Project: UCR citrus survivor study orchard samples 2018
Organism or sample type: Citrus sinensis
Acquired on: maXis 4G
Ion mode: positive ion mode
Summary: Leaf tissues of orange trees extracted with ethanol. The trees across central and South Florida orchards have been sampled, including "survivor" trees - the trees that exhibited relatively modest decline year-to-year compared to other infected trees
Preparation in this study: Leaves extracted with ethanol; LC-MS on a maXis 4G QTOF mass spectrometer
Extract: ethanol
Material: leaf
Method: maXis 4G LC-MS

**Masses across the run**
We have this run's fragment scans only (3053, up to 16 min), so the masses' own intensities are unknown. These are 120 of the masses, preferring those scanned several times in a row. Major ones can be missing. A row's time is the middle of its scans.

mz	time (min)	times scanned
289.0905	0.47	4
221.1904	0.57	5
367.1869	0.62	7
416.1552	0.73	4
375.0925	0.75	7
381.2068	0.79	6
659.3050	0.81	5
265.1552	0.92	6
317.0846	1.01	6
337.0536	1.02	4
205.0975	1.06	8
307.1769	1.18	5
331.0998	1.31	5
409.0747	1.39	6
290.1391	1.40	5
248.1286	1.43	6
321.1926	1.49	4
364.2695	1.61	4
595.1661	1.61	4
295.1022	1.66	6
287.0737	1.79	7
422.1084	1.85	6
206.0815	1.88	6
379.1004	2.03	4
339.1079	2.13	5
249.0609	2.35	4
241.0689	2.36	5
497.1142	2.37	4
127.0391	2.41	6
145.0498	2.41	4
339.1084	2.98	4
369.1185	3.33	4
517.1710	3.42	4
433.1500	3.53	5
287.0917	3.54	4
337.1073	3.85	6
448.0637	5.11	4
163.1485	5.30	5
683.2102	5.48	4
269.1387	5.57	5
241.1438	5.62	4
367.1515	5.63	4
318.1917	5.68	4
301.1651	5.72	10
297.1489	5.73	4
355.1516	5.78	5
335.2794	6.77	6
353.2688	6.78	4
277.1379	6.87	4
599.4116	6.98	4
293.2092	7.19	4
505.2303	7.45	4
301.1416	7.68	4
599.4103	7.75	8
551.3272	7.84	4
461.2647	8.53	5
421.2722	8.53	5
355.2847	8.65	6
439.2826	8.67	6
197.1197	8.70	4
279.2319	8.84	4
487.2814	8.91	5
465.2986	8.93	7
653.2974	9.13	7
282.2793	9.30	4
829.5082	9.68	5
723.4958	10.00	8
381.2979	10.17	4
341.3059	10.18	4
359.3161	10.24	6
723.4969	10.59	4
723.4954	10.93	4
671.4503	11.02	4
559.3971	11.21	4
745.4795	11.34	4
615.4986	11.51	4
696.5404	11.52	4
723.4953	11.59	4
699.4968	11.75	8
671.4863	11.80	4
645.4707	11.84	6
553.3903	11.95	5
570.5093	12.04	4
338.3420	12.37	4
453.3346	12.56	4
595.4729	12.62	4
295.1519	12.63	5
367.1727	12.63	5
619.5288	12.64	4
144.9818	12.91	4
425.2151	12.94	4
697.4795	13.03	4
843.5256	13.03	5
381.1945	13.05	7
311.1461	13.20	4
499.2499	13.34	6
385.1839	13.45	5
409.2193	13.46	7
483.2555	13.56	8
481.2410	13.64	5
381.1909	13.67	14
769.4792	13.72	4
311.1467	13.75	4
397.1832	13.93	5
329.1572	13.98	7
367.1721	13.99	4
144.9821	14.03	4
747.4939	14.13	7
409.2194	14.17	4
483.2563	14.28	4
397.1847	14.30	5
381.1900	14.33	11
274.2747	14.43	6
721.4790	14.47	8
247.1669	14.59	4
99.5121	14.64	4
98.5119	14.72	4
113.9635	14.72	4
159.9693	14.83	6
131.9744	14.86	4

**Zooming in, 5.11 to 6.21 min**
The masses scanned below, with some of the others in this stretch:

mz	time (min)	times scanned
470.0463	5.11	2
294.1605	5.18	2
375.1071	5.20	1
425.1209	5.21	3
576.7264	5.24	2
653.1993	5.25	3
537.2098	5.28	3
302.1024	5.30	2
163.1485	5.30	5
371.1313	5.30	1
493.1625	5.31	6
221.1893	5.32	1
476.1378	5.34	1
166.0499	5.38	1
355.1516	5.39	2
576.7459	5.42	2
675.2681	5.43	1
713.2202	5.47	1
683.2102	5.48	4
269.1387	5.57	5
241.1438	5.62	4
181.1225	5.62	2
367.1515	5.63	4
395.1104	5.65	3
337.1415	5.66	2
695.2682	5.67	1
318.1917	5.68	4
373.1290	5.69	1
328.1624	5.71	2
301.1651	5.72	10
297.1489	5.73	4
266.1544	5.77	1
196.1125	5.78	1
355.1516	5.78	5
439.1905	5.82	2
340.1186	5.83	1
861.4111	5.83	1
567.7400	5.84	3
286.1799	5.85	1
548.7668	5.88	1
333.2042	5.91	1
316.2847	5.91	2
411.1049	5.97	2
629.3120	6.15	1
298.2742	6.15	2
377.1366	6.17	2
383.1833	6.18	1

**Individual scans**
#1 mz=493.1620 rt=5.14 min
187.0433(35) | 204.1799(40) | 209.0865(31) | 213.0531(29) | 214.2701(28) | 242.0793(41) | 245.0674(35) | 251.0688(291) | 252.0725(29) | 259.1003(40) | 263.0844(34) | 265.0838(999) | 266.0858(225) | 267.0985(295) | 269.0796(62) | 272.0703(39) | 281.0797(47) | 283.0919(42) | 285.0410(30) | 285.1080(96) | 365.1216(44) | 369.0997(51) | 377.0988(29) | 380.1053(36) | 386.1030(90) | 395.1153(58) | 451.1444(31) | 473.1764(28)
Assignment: Likely formula C29H26O6 ([M+Na]+, ion C29H26NaO6+). Confidence 0.75.
Peak assignments: 281.0797 C17H13O4+; 269.0796 C16H13O4+; 267.0985 C15H16NaO3+; 265.0838 C15H14NaO3+

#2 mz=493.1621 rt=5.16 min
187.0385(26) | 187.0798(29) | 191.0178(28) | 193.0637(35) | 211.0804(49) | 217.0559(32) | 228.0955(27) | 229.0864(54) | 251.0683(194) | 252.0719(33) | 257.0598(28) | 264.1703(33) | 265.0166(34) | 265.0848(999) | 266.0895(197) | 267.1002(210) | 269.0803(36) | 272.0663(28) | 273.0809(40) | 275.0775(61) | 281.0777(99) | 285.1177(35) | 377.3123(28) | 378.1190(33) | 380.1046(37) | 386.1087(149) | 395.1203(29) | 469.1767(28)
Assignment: Likely formula C29H26O6 ([M+Na]+, ion C29H26NaO6+). This scan alone may not settle the call. Confidence 0.77.
Peak assignments: 281.0777 C15H14NaO4+; 267.1002 C17H15O3+; 265.0848 C17H13O3+; 251.0683 C14H12NaO3+; 229.0864 C14H13O3+

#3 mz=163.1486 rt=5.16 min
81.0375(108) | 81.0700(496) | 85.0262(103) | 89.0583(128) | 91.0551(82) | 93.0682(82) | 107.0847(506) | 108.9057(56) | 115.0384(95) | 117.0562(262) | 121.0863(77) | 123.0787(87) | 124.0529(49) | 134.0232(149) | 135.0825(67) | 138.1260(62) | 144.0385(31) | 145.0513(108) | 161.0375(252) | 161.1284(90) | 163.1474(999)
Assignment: Composition C12H19+; not identified further. This scan alone may not settle the call.

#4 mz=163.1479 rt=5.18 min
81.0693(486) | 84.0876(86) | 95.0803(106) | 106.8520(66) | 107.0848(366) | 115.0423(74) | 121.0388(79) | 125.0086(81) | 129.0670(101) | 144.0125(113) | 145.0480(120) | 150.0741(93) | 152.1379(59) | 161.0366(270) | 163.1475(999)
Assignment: Composition C12H19+; not identified further. This scan alone may not settle the call.

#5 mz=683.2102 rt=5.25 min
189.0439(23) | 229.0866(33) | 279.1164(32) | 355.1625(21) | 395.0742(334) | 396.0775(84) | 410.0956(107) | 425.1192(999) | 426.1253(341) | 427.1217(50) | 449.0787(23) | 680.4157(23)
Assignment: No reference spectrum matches. Candidate ion formulas, none certain: C34H39N2O9S2+, score 0.11.

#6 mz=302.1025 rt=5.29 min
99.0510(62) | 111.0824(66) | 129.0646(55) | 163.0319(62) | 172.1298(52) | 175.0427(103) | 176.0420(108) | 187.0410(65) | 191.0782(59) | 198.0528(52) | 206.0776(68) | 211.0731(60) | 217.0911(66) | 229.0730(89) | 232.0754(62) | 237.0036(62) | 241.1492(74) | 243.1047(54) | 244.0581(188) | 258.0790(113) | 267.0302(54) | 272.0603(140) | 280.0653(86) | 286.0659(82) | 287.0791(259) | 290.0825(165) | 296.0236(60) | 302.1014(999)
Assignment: Best ion formula, uncertain: C16H16NO5+.

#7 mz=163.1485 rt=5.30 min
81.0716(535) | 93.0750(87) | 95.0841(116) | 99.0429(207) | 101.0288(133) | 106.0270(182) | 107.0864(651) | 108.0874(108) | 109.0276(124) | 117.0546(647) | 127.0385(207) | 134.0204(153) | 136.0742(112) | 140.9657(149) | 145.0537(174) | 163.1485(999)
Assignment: Best ion formula, uncertain: C12H19+. This scan alone may not settle the call. Some main peaks are unassigned, so the spectrum may be mixed.

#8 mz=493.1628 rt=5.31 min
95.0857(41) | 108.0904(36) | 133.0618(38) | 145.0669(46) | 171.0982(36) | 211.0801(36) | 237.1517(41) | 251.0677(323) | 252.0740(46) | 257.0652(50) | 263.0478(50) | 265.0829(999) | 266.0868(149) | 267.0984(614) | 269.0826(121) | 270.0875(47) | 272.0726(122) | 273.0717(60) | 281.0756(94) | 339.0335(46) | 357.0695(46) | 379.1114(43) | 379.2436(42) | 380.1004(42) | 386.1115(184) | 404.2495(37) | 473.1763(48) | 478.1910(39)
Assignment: Likely formula C29H26O6 ([M+Na]+, ion C29H26NaO6+). This scan alone may not settle the call. Confidence 0.76.
Peak assignments: 386.1115 C22H19NaO5+•; 267.0984 C15H16NaO3+; 265.0829 C15H14NaO3+; 251.0677 C14H12NaO3+; 95.0857 C7H11+

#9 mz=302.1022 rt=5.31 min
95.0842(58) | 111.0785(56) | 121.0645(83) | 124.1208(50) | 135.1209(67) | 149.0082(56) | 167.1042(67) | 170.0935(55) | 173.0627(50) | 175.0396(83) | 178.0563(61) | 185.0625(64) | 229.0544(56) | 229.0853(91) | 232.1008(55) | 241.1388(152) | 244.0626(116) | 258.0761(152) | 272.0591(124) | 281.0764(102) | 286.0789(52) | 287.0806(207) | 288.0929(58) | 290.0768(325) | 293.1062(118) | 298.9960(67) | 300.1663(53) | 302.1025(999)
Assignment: Composition C16H16NO5+; not identified further. This scan alone may not settle the call.

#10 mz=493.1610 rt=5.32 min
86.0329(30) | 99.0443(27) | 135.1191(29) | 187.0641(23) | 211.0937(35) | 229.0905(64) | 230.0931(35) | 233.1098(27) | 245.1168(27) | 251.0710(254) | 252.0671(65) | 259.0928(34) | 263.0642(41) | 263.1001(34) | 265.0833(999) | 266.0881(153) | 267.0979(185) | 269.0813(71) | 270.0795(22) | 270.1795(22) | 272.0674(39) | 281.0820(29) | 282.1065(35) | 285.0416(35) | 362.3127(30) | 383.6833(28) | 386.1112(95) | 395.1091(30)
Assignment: Best ion formula, uncertain: C29H26NaO6+. Confidence 0.69.
Peak assignments: 269.0813 C16H13O4+; 267.0979 C15H16NaO3+; 265.0833 C15H14NaO3+; 251.0710 C16H11O3+

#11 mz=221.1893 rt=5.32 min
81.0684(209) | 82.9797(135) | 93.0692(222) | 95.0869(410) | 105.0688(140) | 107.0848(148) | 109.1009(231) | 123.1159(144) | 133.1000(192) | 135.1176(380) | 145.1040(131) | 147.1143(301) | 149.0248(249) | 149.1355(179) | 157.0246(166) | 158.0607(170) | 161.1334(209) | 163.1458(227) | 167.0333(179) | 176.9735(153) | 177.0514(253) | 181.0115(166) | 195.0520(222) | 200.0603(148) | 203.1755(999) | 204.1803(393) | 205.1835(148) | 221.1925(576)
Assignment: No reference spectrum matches. No confident formula. Low-mass fragments fit 109.1009 C8H13+, 107.0848 C8H11+, 93.0692 C7H9+.

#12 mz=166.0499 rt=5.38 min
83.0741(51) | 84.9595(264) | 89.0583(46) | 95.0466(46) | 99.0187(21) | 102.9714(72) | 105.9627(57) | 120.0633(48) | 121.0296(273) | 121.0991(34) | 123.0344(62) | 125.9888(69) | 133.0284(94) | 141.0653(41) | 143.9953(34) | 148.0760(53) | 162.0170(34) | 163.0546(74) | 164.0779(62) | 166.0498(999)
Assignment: Composition C8H8NO3+; not identified further. This scan alone may not settle the call.

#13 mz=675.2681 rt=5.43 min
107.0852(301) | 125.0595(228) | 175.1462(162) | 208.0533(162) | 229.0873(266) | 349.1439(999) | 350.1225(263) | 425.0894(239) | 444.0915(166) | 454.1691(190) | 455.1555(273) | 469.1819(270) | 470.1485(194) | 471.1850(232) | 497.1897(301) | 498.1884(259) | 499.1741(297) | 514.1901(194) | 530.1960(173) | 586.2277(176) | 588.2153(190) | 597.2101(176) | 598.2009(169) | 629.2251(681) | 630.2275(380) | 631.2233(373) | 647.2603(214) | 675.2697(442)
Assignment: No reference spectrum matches. No confident formula. Neutral losses: C2H6O to 629.2251. Low-mass fragments fit 125.0595 C7H9O2+, 107.0852 C8H11+.

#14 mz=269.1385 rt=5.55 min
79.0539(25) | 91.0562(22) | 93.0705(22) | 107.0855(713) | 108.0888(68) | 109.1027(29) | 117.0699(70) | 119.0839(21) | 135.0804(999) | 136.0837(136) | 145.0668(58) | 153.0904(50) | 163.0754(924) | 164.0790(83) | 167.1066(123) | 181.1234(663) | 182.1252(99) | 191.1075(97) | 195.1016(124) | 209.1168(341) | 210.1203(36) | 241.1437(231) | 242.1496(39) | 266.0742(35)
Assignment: Composition C14H21O5+; not identified further. Confidence 1.00.
Peak assignments: 241.1437 C13H21O4+; 209.1168 C12H17O3+; 195.1016 C11H15O3+; 167.1066 C10H15O2+; 163.0754 C10H11O2+; 153.0904 C9H13O2+; 135.0804 C9H11O+; 117.0699 C9H9+; 107.0855 C8H11+

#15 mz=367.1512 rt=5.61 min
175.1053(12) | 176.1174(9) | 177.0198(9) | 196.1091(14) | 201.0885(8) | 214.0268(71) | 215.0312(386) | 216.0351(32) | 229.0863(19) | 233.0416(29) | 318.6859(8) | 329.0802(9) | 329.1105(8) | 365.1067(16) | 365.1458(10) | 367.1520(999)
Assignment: Likely formula C20H24O5 ([M+Na]+, ion C20H24NaO5+). Confidence 0.95.
Chance of each structure for C20H24O5 [M+Na]+: 8% COc1cc2ccc(=O)oc2cc1OCC=C(C)CCC=C(C)CO; 4% C=C(C)C(O)CCC(C)=CCOc1cc2oc(=O)ccc2cc1OC; 3% COc1c(OCC=C(C)CCC2OC2(C)C)ccc2ccc(=O)oc12; 85% not listed
Peak assignments: 367.1520 C20H24NaO5+ (precursor); 233.0416 C10H10NaO5+; 229.0863 C14H13O3+; 215.0312 C10H8NaO4+

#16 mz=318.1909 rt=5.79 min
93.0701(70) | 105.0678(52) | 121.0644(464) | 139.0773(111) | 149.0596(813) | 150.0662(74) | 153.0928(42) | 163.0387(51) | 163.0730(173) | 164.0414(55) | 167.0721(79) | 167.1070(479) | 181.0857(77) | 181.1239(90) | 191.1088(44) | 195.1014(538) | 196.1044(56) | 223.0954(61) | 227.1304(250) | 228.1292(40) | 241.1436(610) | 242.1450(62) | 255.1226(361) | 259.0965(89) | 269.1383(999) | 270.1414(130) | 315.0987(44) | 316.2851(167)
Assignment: Composition C15H28NO6+; not identified further. Confidence 0.99. Class: Carboxylic acids and derivatives.
Peak assignments: 269.1383 C14H21O5+; 255.1226 C13H19O5+; 241.1436 C13H21O4+; 227.1304 C15H17NO+•; 223.0954 C12H15O4+; 167.1070 C10H15O2+; 163.0387 C9H7O3+; 149.0596 C9H9O2+; 121.0644 C8H9O+; 93.0701 C7H9+

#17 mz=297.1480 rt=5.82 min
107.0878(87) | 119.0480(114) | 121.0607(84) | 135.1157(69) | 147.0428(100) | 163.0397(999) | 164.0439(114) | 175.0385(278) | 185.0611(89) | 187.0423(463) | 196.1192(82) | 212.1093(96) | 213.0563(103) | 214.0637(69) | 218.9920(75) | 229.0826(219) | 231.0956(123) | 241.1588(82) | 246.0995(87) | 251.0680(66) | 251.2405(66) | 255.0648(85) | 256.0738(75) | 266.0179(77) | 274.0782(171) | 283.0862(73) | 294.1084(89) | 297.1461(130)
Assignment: Composition C19H21O3+; not identified further. Confidence 0.96.
Chance of each structure for C19H22O4 [M+H-H2O]+: 15% Anisocoumarin h, CC(C)=CC(O)CC(C)=CCOc1ccc2ccc(=O)oc2c1; 4% CC(=CCOc1ccc2ccc(=O)oc2c1)CC=CC(C)(C)O; 4% C=C(C)C(O)CCC(C)=CCOc1ccc2ccc(=O)oc2c1; 77% not listed
Peak assignments: 297.1461 C19H21O3+ (precursor); 241.1588 C17H21O+; 175.0385 C10H7O3+; 163.0397 C9H7O3+; 119.0480 C8H7O+

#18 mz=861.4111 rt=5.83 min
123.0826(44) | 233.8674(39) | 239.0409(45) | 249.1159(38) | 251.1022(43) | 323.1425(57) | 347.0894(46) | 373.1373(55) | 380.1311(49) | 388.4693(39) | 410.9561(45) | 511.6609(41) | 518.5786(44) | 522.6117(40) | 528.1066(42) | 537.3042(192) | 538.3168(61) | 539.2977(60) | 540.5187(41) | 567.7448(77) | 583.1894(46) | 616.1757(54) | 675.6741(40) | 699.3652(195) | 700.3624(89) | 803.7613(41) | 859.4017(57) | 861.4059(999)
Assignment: Best ion formula, uncertain: C39H66NaO19+. This scan alone may not settle the call.

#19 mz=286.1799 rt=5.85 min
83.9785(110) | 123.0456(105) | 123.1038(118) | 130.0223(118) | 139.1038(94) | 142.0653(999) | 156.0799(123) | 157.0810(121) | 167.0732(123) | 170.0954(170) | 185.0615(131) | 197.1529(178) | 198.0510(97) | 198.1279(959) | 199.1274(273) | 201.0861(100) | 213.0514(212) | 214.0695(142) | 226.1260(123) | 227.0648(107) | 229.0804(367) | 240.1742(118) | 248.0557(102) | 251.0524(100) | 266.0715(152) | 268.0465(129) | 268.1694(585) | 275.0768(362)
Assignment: Composition C18H24NO2+; not identified further. Confidence 0.93.
Peak assignments: 268.1694 C18H22NO+; 240.1742 C17H22N+; 198.1279 C14H16N+; 197.1529 C12H21O2+; 170.0954 C12H12N+; 167.0732 C12H9N+•; 156.0799 C11H10N+; 142.0653 C10H8N+

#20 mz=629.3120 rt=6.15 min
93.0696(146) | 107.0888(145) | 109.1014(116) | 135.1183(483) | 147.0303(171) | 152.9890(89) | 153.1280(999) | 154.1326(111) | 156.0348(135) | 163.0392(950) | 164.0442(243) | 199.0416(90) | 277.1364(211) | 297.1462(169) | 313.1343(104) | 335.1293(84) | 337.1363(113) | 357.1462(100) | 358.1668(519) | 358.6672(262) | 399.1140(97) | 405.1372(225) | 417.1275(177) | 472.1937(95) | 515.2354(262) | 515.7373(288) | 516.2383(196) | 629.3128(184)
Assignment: Composition C38H45O8+; not identified further. This scan alone may not settle the call.

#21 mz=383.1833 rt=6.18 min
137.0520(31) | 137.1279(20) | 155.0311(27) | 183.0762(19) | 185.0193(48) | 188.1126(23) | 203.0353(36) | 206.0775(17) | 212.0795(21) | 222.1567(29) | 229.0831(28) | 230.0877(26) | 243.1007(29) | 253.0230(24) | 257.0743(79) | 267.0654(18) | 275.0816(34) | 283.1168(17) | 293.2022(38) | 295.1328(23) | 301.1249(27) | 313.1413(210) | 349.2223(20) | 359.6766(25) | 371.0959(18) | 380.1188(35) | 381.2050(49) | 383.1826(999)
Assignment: Best ion formula, uncertain: C21H28NaO5+.

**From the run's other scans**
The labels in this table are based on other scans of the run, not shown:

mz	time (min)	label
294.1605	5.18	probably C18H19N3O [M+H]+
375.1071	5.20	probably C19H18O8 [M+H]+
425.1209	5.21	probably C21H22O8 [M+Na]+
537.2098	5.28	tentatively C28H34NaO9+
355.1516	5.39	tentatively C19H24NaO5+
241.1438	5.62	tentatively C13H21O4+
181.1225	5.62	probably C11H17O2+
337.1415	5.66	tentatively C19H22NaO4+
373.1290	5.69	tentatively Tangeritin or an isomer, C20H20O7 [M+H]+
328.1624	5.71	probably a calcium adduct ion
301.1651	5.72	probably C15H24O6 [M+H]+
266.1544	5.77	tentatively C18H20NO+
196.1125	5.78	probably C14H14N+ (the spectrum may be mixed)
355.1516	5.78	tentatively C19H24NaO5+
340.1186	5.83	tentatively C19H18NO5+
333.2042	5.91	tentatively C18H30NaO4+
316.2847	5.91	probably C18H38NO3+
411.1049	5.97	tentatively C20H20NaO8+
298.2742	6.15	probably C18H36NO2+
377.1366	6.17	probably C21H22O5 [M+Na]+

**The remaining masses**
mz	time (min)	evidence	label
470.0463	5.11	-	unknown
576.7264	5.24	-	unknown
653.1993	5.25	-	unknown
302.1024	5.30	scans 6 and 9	tentatively C16H16NO5+
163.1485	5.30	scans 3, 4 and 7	probably C12H19+
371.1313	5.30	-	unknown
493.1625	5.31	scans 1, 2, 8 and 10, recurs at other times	probably C29H26O6 [M+Na]+ (perhaps background, or a peak's tail)
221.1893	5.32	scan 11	unknown
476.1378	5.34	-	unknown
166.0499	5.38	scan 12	probably C8H8NO3+
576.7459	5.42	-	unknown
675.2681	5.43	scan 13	unknown
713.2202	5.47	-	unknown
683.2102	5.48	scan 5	unknown
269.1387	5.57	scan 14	C14H21O5+
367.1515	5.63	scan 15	probably C20H24O5 [M+Na]+
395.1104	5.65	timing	probably [M+Na]+ of the molecule that gives 373.1290 (tentatively Tangeritin or an isomer)
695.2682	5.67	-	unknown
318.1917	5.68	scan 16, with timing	probably [M+NH4]+ of the molecule that gives 301.1651 (C15H24O6)
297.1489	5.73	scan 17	C19H21O3+
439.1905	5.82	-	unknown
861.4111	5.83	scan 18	tentatively C39H66NaO19+
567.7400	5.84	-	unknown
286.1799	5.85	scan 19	C18H24NO2+
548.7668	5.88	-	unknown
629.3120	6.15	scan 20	probably C38H45O8+
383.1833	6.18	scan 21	tentatively C21H28NaO5+

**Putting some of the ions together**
- At 5.69 min, 2 masses probably come from one molecule, tentatively Tangeritin or an isomer (C20H20O7): 373.1290 [M+H]+ and 395.1104 [M+Na]+.
- At 5.72 min, 2 masses probably come from one molecule, C15H24O6: 301.1651 [M+H]+ and 318.1917 [M+NH4]+.